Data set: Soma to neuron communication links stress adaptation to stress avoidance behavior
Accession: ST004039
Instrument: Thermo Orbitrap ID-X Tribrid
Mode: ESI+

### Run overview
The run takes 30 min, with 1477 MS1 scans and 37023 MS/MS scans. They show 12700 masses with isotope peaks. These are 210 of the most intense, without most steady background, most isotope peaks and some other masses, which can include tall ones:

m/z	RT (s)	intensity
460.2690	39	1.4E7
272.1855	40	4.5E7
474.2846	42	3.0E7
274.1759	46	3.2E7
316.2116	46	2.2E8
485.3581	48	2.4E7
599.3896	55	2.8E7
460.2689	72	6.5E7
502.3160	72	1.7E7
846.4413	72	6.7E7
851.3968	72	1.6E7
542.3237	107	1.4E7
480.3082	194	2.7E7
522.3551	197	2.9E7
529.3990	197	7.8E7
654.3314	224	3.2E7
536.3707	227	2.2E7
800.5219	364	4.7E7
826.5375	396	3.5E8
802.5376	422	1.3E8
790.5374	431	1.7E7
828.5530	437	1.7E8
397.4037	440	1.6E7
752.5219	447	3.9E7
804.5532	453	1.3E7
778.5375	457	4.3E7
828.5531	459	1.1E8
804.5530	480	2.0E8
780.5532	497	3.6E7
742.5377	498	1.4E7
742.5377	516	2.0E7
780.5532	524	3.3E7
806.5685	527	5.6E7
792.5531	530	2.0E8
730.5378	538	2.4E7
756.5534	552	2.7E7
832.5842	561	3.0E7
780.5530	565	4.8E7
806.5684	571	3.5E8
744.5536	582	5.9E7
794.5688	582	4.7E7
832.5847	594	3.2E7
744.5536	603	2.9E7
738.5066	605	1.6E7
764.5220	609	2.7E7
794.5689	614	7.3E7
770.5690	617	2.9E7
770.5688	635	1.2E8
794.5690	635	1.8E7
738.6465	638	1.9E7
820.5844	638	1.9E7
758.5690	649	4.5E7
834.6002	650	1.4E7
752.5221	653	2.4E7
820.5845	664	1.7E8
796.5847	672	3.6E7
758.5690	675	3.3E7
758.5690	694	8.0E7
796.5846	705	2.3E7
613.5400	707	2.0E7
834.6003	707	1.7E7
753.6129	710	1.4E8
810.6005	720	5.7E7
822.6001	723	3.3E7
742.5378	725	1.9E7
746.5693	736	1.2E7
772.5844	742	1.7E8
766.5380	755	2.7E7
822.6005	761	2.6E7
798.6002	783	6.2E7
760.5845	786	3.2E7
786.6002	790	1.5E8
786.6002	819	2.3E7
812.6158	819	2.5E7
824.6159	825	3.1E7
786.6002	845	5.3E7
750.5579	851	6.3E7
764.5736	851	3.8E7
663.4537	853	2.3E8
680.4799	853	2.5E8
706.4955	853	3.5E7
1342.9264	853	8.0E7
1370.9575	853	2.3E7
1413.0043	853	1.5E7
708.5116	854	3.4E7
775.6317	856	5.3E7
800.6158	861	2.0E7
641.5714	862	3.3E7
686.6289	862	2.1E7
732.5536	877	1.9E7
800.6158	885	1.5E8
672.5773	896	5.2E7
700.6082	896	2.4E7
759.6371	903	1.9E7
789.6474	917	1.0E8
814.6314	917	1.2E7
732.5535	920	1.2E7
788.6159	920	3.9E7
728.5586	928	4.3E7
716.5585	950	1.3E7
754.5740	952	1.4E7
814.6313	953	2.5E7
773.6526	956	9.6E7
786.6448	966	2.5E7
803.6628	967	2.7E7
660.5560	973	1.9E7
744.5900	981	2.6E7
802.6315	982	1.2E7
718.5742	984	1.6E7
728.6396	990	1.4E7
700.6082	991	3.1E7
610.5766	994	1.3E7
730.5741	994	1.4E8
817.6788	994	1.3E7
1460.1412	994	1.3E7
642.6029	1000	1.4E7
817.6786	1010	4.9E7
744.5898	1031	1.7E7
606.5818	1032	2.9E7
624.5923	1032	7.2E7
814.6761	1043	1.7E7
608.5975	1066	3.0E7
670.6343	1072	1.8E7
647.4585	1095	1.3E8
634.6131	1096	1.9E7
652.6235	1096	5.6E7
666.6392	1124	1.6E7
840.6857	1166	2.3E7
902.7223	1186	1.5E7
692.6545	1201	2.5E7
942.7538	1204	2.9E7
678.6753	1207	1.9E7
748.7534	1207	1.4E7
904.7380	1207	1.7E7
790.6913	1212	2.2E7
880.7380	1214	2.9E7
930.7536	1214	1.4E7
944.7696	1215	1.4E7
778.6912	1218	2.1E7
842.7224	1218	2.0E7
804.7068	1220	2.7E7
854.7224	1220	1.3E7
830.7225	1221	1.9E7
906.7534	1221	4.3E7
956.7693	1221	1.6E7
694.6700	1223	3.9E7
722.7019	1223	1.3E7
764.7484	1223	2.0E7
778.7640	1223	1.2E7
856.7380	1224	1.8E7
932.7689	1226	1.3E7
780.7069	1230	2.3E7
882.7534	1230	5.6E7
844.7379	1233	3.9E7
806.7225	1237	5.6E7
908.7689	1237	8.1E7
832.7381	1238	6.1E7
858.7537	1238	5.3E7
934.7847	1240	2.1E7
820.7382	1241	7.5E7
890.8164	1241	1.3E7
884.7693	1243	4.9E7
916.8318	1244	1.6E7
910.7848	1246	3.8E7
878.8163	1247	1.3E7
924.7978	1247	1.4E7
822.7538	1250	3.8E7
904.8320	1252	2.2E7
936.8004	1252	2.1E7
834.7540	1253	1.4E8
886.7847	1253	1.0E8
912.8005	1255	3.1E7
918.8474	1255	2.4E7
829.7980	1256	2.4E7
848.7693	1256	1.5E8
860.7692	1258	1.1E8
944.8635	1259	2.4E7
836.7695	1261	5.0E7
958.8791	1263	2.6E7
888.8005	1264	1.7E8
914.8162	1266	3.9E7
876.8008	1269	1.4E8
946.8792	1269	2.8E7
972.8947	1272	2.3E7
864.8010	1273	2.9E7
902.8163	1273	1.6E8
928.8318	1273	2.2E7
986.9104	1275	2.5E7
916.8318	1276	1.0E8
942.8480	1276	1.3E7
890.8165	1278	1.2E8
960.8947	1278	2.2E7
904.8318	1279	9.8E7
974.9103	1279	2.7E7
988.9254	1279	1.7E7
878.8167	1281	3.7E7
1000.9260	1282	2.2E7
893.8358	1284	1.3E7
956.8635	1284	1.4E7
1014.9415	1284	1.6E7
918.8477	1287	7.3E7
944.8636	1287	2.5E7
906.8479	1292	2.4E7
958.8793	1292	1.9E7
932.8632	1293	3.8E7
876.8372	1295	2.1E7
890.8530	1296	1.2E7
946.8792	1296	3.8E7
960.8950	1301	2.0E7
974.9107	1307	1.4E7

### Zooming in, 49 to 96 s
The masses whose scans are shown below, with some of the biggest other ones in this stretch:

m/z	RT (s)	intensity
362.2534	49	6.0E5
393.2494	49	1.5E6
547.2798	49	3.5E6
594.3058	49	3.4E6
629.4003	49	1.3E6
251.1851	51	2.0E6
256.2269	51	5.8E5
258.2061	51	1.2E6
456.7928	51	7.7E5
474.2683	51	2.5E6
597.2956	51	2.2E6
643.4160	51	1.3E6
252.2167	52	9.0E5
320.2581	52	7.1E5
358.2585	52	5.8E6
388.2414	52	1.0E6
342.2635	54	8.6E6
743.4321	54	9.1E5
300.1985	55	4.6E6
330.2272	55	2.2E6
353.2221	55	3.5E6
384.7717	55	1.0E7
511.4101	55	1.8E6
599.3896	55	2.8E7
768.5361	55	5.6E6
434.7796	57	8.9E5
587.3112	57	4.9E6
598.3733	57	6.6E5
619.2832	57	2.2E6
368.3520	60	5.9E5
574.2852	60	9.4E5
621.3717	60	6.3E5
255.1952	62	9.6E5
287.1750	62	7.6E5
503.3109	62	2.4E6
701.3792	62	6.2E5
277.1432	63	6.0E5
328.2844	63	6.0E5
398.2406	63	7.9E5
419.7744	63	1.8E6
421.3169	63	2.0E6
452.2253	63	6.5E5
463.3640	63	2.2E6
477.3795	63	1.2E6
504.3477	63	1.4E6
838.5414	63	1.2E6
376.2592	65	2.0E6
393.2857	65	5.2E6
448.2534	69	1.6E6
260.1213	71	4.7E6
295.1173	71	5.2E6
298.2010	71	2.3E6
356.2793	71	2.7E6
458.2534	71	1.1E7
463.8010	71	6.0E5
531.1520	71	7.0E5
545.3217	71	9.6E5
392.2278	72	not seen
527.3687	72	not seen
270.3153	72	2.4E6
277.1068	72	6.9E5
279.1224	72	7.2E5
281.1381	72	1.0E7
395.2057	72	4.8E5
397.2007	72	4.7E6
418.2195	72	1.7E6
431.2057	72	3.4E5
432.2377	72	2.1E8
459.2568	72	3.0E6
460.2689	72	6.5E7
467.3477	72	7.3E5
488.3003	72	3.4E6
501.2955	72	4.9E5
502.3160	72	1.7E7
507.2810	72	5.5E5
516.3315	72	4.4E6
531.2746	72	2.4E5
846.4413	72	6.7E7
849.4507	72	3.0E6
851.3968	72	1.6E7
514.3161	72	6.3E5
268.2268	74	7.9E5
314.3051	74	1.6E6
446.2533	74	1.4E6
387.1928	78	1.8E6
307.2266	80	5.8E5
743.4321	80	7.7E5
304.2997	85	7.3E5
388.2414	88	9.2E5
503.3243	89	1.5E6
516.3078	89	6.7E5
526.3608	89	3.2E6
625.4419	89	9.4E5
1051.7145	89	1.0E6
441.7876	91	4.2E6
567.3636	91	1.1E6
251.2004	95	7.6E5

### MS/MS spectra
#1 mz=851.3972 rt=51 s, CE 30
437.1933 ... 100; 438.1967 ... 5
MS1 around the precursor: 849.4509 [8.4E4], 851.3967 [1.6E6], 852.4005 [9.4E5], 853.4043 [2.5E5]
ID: Best ion formula, uncertain: C48H60NaO12+. Estimated probability 0.73.
Peak formulas, by exact mass:
- 437.1933 C24H30NaO6+

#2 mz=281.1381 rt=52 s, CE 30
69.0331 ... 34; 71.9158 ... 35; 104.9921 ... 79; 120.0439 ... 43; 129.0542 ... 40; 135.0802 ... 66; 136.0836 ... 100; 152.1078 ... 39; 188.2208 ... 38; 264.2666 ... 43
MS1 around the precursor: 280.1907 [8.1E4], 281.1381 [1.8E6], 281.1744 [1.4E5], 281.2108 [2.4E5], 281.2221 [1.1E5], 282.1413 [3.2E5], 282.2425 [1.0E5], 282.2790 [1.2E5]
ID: Best ion formula, uncertain: C15H21O5+. A better scan would help confirm this. Much of the strong signal is not assigned to this ion.

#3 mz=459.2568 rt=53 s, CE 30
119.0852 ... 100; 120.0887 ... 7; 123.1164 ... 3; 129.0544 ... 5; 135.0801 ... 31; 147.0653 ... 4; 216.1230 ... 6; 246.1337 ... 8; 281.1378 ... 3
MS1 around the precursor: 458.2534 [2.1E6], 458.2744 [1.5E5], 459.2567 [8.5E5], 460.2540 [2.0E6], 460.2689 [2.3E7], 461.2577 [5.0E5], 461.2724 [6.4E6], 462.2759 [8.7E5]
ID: Low-mass fragments fit 135.0801 C9H11O+, 119.0852 C9H11+.

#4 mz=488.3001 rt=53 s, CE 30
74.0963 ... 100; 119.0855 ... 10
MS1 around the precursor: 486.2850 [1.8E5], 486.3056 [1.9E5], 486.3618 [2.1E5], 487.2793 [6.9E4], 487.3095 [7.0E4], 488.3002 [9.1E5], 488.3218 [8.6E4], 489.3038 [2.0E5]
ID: Best ion formula, uncertain: C28H42NO6+. A better scan would help confirm this. Estimated probability 0.83.
Peak formulas, by exact mass:
- 74.0963 C4H12N+
- 119.0855 C9H11+

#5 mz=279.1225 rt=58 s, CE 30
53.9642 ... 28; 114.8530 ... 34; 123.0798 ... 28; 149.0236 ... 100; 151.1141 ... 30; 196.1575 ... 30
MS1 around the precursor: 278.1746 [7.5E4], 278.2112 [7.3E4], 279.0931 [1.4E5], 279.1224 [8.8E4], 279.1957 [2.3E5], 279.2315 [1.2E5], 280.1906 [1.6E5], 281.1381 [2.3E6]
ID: Best ion formula, uncertain: C15H19O5+. A better scan would help confirm this. Estimated probability 0.84. The spectrum may be mixed.
Peak formulas, by exact mass:
- 123.0798 C8H11O+
- 149.0236 C8H5O3+

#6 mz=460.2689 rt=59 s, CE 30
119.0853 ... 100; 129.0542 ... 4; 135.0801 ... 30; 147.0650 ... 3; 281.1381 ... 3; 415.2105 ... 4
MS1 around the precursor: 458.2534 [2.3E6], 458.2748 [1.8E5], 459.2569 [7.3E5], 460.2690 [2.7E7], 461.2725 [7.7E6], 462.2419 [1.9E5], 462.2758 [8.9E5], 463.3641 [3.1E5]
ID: Level 4: C26H38NO6+.
Peak formulas, by exact mass:
- 119.0853 C9H11+
- 135.0801 C9H11O+

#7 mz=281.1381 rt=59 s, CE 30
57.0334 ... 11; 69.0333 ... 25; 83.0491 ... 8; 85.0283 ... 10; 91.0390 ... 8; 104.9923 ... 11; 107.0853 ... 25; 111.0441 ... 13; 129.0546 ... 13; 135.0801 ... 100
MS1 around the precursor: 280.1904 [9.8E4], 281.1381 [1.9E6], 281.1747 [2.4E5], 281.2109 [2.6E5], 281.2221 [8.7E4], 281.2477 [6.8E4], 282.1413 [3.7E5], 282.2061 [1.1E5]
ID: The ion is C15H21O5+. Estimated probability 1.00.
Structure candidates for C15H22O6 [M+H-H2O]+, most likely first:
- Cc1ccc(C2OC(CO)C(O)C(C(O)CO)O2)cc1C 0.27
- Cc1ccc(C2OCC(O)C(C(O)C(O)CO)O2)cc1C 0.09
- Cc1ccc(C2OCC(O)C(C(O)C(O)CO)O2)c(C)c1 0.07
- not listed 0.57
Peak formulas, by exact mass:
- 57.0334 C3H5O+
- 69.0333 C4H5O+
- 83.0491 C5H7O+
- 85.0283 C4H5O2+
- 91.0390 C3H7O3+
- 107.0853 C8H11+
- 111.0441 C6H7O2+
- 129.0546 C6H9O3+
- 135.0801 C9H11O+

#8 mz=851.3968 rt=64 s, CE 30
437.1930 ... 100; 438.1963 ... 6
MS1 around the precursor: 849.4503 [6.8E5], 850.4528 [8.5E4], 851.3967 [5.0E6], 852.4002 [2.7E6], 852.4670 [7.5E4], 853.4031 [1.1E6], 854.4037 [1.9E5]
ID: Best ion formula, uncertain: C48H60NaO12+. Estimated probability 0.62.
Peak formulas, by exact mass:
- 437.1930 C24H30NaO6+

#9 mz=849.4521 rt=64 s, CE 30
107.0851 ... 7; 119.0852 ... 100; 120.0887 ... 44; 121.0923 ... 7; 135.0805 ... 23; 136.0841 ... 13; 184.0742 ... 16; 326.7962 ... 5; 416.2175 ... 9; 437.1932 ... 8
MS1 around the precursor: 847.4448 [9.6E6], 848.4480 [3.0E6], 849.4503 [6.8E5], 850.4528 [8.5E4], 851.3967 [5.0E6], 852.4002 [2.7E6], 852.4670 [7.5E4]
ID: Low-mass fragments fit 135.0805 C9H11O+, 119.0852 C9H11+, 107.0851 C8H11+.

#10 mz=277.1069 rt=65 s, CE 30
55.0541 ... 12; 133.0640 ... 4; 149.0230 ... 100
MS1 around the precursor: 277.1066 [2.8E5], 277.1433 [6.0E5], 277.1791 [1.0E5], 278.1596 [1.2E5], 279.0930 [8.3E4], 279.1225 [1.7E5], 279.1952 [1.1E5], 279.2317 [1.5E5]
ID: The ion is C15H17O5+. Estimated probability 0.99. Class: Benzene and substituted derivatives.
Peak formulas, by exact mass:
- 55.0541 C4H7+
- 133.0640 C9H9O+
- 149.0230 C8H5O3+

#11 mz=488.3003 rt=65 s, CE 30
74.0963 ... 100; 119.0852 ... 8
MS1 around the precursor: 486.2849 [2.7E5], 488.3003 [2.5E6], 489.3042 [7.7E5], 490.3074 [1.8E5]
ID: Best ion formula, uncertain: C28H42NO6+. A better scan would help confirm this. Estimated probability 0.79.
Peak formulas, by exact mass:
- 74.0963 C4H12N+
- 119.0852 C9H11+

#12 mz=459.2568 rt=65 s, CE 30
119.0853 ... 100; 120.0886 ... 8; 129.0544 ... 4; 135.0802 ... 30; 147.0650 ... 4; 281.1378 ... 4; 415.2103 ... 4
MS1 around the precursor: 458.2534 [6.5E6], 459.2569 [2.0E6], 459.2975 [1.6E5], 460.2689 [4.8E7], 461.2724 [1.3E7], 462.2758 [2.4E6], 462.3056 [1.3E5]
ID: Low-mass fragments fit 135.0802 C9H11O+, 119.0853 C9H11+.

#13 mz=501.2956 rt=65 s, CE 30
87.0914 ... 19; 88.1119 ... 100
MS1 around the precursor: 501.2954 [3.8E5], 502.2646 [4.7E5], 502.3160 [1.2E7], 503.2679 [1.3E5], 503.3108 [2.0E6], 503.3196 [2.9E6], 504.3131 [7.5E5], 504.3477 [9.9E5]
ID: Formula candidates: C28H41N2O6+, score 0.80. If C28H41N2O6+: fragments: 88.1119 C5H14N+, 87.0914 C4H11N2+.

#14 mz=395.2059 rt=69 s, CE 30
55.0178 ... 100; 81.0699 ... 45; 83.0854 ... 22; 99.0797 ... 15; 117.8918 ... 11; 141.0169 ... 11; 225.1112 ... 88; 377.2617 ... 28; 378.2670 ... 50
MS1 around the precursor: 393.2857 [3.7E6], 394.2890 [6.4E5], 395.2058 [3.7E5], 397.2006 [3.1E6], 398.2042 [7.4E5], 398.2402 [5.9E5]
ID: Best ion formula, uncertain: C21H31O7+. Estimated probability 0.85.
Peak formulas, by exact mass:
- 55.0178 C3H3O+
- 81.0699 C6H9+
- 83.0854 C6H11+
- 99.0797 C6H11O+
- 225.1112 C12H17O4+

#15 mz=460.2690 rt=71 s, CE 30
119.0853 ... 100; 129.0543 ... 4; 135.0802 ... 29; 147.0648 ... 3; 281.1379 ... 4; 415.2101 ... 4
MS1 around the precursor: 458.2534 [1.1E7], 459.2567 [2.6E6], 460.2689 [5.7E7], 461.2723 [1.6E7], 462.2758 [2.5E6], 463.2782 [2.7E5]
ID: Precursor ion composition C26H38NO6+; no structure assigned.
Peak formulas, by exact mass:
- 119.0853 C9H11+
- 129.0543 C6H9O3+
- 135.0802 C9H11O+

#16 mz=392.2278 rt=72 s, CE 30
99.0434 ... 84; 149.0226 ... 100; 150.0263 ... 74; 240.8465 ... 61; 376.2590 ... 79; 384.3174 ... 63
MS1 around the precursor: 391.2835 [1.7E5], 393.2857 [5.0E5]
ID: Best ion formula, uncertain: C18H34NO8+. A better scan would help confirm this. Much of the strong signal is not assigned to this ion.

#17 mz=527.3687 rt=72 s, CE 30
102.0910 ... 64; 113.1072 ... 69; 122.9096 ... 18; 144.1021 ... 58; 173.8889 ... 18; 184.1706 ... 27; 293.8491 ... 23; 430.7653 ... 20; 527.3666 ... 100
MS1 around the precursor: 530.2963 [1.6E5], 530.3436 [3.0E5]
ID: Best ion formula, uncertain: C28H51N2O7+. Estimated probability 0.78.
Peak formulas, by exact mass:
- 102.0910 C5H12NO+
- 113.1072 C6H13N2+
- 144.1021 C7H14NO2+
- 527.3666 C28H51N2O7+ (precursor)

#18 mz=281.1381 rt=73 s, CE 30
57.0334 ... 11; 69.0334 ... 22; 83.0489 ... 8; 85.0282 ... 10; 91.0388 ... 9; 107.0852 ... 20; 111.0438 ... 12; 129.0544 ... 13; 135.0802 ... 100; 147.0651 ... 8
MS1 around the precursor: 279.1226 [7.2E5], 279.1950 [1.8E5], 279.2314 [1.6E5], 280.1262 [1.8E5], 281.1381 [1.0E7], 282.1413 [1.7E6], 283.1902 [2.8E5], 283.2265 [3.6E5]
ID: The ion is C15H21O5+. Estimated probability 1.00.
Structure candidates for C15H22O6 [M+H-H2O]+, most likely first:
- Cc1ccc(C2OC(CO)C(O)C(C(O)CO)O2)cc1C 0.27
- Cc1ccc(C2OCC(O)C(C(O)C(O)CO)O2)cc1C 0.09
- Cc1ccc(C2OCC(O)C(C(O)C(O)CO)O2)c(C)c1 0.07
- not listed 0.57
Peak formulas, by exact mass:
- 57.0334 C3H5O+
- 69.0334 C4H5O+
- 83.0489 C5H7O+
- 85.0282 C4H5O2+
- 91.0388 C3H7O3+
- 107.0852 C8H11+
- 111.0438 C6H7O2+
- 129.0544 C6H9O3+
- 135.0802 C9H11O+
- 147.0651 C6H11O4+

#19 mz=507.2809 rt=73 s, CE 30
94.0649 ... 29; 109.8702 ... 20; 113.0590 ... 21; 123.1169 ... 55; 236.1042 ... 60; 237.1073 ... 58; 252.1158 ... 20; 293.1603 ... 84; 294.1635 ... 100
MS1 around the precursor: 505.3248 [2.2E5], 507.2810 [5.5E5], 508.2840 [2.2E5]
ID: Low-mass fragments fit 123.1169 C9H15+, 94.0649 C6H8N+.

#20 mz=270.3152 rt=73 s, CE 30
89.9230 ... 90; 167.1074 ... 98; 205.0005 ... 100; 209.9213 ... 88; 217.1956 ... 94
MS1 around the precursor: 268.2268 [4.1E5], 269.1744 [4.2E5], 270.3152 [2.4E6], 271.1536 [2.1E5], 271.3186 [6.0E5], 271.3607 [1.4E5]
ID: Best ion formula, uncertain: C18H40N+. A better scan would help confirm this. Much of the strong signal is not assigned to this ion.

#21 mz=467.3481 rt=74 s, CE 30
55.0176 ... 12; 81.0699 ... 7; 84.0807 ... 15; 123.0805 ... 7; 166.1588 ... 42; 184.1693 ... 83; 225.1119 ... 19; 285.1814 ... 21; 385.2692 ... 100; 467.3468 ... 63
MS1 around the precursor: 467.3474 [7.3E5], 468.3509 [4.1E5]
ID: Formula candidates: C26H47N2O5+, score 0.83. If C26H47N2O5+: assigned ions: 385.2692 C20H37N2O5+, 225.1119 C12H17O4+, 184.1693 C11H22NO+, 166.1588 C11H20N+, 123.0805 C8H11O+, 84.0807 C5H10N+, 81.0699 C6H9+, 55.0176 C3H3O+.

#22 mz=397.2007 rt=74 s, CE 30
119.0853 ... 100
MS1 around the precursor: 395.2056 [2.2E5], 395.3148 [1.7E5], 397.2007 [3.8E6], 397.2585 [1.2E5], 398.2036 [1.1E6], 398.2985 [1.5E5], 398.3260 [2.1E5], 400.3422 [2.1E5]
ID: The ion is C24H29O5+. Estimated probability 0.96.
Structure candidates for C24H30O6 [M+H-H2O]+, most likely first:
- Dimethyldibenzylidene sorbitol, Cc1ccc(C2OC3COC(c4ccc(C)c(C)c4)OC3C(C(O)CO)O2)cc1C 0.21
- Cc1ccc(C)c(C2OC3COC(c4cc(C)ccc4C)OC3C(C(O)CO)O2)c1 0.07
- not listed 0.72
Peak formulas, by exact mass:
- 119.0853 C9H11+

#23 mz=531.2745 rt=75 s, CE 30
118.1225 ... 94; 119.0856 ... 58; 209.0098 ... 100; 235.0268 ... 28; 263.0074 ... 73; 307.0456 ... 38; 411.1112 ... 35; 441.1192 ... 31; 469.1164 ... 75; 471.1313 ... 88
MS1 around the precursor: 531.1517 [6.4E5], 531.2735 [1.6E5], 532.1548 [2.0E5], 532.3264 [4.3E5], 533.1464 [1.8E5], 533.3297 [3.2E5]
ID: Low-mass fragments fit 119.0856 C9H11+, 118.1225 C6H16NO+. The spectrum may be mixed.

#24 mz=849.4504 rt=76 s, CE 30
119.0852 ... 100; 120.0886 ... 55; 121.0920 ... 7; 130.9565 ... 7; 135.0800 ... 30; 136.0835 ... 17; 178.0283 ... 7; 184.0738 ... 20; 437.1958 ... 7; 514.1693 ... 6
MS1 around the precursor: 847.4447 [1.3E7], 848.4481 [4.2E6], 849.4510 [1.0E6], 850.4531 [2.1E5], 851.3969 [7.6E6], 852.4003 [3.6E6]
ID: Low-mass fragments fit 135.0800 C9H11O+, 119.0852 C9H11+.

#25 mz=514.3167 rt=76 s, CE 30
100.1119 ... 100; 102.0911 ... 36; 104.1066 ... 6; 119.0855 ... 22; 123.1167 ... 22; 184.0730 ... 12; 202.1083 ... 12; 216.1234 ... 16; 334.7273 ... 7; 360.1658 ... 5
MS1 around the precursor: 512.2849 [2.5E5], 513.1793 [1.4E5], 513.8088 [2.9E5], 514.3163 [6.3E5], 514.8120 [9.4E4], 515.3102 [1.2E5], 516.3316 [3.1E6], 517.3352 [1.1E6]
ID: Best ion formula, uncertain: C30H44NO6+. A better scan would help confirm this. Estimated probability 0.79.
Peak formulas, by exact mass:
- 100.1119 C6H14N+
- 102.0911 C5H12NO+
- 104.1066 C5H14NO+
- 119.0855 C9H11+
- 123.1167 C9H15+
- 216.1234 C10H18NO4+

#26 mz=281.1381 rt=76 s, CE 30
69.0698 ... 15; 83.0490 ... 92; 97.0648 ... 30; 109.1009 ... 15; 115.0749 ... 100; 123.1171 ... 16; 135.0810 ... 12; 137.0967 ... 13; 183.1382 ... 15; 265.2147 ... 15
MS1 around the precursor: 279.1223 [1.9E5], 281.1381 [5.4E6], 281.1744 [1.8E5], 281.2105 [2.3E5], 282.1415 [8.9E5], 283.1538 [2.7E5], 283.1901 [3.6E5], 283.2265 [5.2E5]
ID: Best ion formula, uncertain: C15H21O5+. Estimated probability 0.69.
Peak formulas, by exact mass:
- 69.0698 C5H9+
- 83.0490 C5H7O+
- 97.0648 C6H9O+
- 109.1009 C8H13+
- 115.0749 C6H11O2+
- 123.1171 C9H15+
- 135.0810 C9H11O+
- 137.0967 C9H13O+
- 183.1382 C11H19O2+ (C4H2O3 lost)

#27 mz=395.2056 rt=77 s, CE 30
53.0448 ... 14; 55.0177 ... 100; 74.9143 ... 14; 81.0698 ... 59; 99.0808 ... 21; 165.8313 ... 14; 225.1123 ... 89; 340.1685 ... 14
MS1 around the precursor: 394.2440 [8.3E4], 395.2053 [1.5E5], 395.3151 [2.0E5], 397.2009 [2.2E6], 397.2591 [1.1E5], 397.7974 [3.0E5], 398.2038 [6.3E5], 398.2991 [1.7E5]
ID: Best ion formula, uncertain: C21H31O7+. Estimated probability 0.85. The spectrum may be mixed.
Peak formulas, by exact mass:
- 55.0177 C3H3O+
- 81.0698 C6H9+
- 99.0808 C6H11O+
- 225.1123 C12H17O4+

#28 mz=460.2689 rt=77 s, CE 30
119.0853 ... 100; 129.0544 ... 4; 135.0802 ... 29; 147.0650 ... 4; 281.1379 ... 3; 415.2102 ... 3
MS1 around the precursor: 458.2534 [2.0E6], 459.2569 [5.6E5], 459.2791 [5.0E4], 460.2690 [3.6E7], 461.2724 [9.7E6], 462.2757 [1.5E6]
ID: The ion is best explained as C26H38NO6+.
Peak formulas, by exact mass:
- 119.0853 C9H11+
- 129.0544 C6H9O3+
- 135.0802 C9H11O+

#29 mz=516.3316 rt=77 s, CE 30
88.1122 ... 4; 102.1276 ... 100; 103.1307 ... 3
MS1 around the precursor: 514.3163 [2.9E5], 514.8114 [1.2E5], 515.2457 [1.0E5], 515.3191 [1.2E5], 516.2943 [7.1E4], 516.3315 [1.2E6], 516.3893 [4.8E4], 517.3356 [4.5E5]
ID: Precursor ion composition C30H46NO6+; no structure assigned.
Peak formulas, by exact mass:
- 102.1276 C6H16N+

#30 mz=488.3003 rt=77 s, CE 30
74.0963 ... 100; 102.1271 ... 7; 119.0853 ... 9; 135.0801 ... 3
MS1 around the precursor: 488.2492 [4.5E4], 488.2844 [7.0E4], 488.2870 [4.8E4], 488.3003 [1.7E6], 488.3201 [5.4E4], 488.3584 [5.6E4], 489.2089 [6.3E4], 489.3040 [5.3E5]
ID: Best ion formula, uncertain: C28H42NO6+. A better scan would help confirm this. Estimated probability 0.79.
Peak formulas, by exact mass:
- 74.0963 C4H12N+
- 102.1271 C6H16N+
- 119.0853 C9H11+

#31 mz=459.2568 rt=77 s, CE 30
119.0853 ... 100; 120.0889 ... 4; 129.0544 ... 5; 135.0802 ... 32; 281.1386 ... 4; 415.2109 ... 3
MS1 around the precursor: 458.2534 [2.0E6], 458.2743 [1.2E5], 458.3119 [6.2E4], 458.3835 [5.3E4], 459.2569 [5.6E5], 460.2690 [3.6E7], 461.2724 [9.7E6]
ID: Low-mass fragments fit 135.0802 C9H11O+, 129.0544 C6H9O3+, 119.0853 C9H11+.

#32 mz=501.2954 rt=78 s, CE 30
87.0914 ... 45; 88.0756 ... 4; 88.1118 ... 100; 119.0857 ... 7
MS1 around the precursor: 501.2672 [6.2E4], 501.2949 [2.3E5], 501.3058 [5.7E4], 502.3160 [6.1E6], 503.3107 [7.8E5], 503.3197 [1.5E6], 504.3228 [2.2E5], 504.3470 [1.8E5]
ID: Formula candidates: C28H41N2O6+, score 0.79. If C28H41N2O6+: assigned ions: 119.0857 C9H11+, 88.1118 C5H14N+, 87.0914 C4H11N2+.

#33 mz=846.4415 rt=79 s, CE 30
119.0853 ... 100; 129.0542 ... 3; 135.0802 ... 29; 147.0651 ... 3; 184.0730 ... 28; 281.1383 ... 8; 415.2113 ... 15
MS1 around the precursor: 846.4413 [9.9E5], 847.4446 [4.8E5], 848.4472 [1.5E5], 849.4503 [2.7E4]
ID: Best ion formula, uncertain: C48H64NO12+. This ion alone may not settle the call. Estimated probability 0.71.
Peak formulas, by exact mass:
- 119.0853 C9H11+
- 135.0802 C9H11O+
- 281.1383 C15H21O5+
- 415.2113 C24H31O6+

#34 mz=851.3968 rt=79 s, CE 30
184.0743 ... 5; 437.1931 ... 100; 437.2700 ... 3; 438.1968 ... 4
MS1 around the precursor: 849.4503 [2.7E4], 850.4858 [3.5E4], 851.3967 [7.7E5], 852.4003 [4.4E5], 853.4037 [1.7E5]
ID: Best ion formula, uncertain: C48H60NaO12+. Estimated probability 0.73.
Peak formulas, by exact mass:
- 437.1931 C24H30NaO6+

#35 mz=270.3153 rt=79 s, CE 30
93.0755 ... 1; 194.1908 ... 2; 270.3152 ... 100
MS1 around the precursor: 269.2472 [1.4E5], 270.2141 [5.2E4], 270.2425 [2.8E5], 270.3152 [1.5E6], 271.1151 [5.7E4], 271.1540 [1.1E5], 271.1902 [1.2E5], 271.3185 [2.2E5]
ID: Best ion formula, uncertain: C18H40N+. A better scan would help confirm this.

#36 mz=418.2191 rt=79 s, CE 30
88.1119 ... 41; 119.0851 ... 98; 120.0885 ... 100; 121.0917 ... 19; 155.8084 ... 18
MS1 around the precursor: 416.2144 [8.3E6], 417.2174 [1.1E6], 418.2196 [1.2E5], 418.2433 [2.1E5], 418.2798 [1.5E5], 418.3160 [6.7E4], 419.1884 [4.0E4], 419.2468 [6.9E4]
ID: Low-mass fragments fit 119.0851 C9H11+, 88.1119 C5H14N+. The spectrum may be mixed.

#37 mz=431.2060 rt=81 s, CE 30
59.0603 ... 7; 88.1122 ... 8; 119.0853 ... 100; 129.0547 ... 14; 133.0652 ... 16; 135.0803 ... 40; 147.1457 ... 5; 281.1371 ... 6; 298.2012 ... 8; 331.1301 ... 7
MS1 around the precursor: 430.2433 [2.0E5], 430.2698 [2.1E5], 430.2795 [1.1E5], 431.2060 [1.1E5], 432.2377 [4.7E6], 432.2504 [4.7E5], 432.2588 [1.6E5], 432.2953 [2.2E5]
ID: Best ion formula, uncertain: C24H31O7+. Estimated probability 0.66. The spectrum may be mixed.
Peak formulas, by exact mass:
- 119.0853 C9H11+
- 129.0547 C6H9O3+
- 133.0652 C9H9O+
- 135.0803 C9H11O+
- 281.1371 C15H21O5+

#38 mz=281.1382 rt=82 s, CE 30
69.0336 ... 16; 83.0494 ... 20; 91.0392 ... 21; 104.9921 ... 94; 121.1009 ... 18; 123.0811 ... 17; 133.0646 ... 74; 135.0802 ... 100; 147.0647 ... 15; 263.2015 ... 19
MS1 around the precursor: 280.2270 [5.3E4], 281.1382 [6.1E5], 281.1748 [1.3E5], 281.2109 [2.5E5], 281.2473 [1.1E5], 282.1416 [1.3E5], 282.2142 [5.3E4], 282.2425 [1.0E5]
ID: Best ion formula, uncertain: C15H21O5+. Estimated probability 0.81.
Structure candidates for C15H20O5 [M+H]+, most likely first:
- Phaseic acid, CC(C=CC1(O)C2(C)COC1(C)CC(=O)C2)=CC(=O)O 0.20
- not listed 0.80
Peak formulas, by exact mass:
- 69.0336 C4H5O+
- 83.0494 C5H7O+
- 91.0392 C3H7O3+
- 121.1009 C9H13+
- 123.0811 C8H11O+
- 133.0646 C9H9O+
- 135.0802 C9H11O+
- 147.0647 C6H11O4+

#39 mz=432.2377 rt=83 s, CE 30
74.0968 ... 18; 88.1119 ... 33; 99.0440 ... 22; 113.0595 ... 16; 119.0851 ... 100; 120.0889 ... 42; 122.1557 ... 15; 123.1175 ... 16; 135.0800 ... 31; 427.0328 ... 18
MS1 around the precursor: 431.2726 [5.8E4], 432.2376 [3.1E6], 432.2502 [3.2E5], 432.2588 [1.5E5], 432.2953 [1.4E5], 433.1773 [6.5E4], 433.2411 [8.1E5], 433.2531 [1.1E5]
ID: Best ion formula, uncertain: C24H34NO6+. Estimated probability 0.79.
Peak formulas, by exact mass:
- 74.0968 C4H12N+
- 88.1119 C5H14N+
- 99.0440 C5H7O2+
- 113.0595 C6H9O2+
- 119.0851 C9H11+
- 123.1175 C9H15+
- 135.0800 C9H11O+

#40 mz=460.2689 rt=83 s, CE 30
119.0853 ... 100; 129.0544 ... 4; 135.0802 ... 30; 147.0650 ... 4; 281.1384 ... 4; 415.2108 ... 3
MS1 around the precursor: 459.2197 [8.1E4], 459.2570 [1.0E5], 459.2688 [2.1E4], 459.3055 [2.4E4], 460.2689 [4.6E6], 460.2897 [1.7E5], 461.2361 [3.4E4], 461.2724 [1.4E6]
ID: Precursor ion composition C26H38NO6+; no structure assigned.
Peak formulas, by exact mass:
- 119.0853 C9H11+
- 129.0544 C6H9O3+
- 135.0802 C9H11O+

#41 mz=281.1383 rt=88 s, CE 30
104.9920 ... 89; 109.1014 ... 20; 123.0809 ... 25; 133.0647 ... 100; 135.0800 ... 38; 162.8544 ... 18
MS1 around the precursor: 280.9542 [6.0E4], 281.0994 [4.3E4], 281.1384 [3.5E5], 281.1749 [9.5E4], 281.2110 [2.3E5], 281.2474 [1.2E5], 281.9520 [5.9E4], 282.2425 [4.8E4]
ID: Best ion formula, uncertain: C15H21O5+. Estimated probability 0.54. The spectrum may be mixed.
Peak formulas, by exact mass:
- 109.1014 C8H13+
- 123.0809 C8H11O+
- 133.0647 C9H9O+
- 135.0800 C9H11O+

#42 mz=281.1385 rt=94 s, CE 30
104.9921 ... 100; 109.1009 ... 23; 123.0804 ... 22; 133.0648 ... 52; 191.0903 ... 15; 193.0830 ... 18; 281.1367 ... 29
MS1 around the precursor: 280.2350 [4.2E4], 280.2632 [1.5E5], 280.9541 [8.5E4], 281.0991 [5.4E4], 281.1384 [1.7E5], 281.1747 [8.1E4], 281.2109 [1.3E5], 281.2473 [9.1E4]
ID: Best ion formula, uncertain: C15H21O5+. A better scan would help confirm this. The spectrum may be mixed.

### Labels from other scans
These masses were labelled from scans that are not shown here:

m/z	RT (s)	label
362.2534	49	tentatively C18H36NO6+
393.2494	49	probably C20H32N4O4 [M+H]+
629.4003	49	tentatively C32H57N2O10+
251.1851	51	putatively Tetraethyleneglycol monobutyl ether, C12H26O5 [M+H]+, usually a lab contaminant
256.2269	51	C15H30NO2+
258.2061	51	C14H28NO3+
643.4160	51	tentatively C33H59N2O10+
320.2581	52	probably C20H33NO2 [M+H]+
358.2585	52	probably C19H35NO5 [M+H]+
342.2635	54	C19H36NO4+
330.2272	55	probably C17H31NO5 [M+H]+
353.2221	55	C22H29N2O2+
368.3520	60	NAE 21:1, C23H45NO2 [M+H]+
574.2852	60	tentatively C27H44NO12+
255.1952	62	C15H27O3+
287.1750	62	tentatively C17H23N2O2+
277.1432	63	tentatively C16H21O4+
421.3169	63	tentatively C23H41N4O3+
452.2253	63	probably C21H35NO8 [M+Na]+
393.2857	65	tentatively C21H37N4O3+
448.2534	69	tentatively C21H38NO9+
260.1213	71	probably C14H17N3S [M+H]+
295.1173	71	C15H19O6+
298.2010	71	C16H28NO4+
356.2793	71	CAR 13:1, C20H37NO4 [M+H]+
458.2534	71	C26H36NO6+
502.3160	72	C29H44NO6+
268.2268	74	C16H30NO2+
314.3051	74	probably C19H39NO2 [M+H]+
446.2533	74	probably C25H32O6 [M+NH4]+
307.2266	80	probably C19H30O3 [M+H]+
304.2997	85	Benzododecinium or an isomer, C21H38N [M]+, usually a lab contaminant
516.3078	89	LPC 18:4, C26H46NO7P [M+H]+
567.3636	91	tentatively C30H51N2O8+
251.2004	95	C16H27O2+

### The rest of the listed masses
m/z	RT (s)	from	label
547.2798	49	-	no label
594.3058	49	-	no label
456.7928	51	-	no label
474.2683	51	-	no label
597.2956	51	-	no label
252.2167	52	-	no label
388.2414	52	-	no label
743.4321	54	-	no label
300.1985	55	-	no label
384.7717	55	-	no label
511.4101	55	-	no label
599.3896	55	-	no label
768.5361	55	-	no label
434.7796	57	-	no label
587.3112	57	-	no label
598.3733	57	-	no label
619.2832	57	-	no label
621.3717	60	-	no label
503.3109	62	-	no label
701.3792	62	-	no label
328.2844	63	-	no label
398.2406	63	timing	probably [M+Na]+ of the molecule that gives 393.2857 (tentatively C21H33N3O3)
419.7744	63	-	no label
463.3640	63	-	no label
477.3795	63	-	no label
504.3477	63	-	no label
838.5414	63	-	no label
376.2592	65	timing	probably [M+H]+ of the molecule that gives 393.2857 (tentatively C21H33N3O3)
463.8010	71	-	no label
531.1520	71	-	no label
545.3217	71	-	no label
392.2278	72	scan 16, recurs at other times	tentatively C18H34NO8+ (the spectrum may be mixed) (not in the survey scan, so doubtful) (perhaps background, or a peak's tail)
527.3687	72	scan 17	tentatively C28H51N2O7+ (not in the survey scan, so doubtful)
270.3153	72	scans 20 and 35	tentatively C18H40N+ (the spectrum may be mixed)
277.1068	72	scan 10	C15H17O5+
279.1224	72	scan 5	tentatively C15H19O5+ (the spectrum may be mixed)
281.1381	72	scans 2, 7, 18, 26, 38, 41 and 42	tentatively C15H21O5+ (the spectrum may be mixed)
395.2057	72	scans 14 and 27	tentatively C21H31O7+
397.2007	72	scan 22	C24H29O5+
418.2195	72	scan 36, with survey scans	probably an isotope peak of 415.2112
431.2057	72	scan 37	tentatively C24H31O7+ (the spectrum may be mixed)
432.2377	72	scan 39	tentatively C24H34NO6+, which with 851.3968 and 846.4413 fits [M+NH4]+ of C24H30O6
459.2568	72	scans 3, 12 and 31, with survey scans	probably an isotope peak of 458.2534
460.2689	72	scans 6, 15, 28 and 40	C26H38NO6+
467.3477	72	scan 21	no label
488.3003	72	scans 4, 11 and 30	tentatively C28H42NO6+
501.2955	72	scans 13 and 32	no label
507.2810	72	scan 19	no label
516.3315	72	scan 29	C30H46NO6+
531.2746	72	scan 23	no label
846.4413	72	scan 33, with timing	probably [2M+NH4]+ of the molecule that gives 432.2377 (tentatively C24H30O6)
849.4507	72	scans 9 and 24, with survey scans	probably an isotope peak of 846.4413
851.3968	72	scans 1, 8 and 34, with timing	probably [2M+Na]+ of the molecule that gives 432.2377 (tentatively C24H30O6)
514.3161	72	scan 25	tentatively C30H44NO6+
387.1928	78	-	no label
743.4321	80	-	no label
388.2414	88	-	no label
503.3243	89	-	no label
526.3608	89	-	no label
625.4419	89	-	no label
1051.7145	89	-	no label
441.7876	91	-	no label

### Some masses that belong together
- At 65 s, 3 masses probably come from one molecule, C21H33N3O3: 393.2857 [M+NH4]+, 376.2592 [M+H]+ and 398.2406 [M+Na]+.
- At 72 s, 3 masses probably come from one molecule, C24H30O6: 432.2377 [M+NH4]+, 851.3968 [2M+Na]+ and 846.4413 [2M+NH4]+.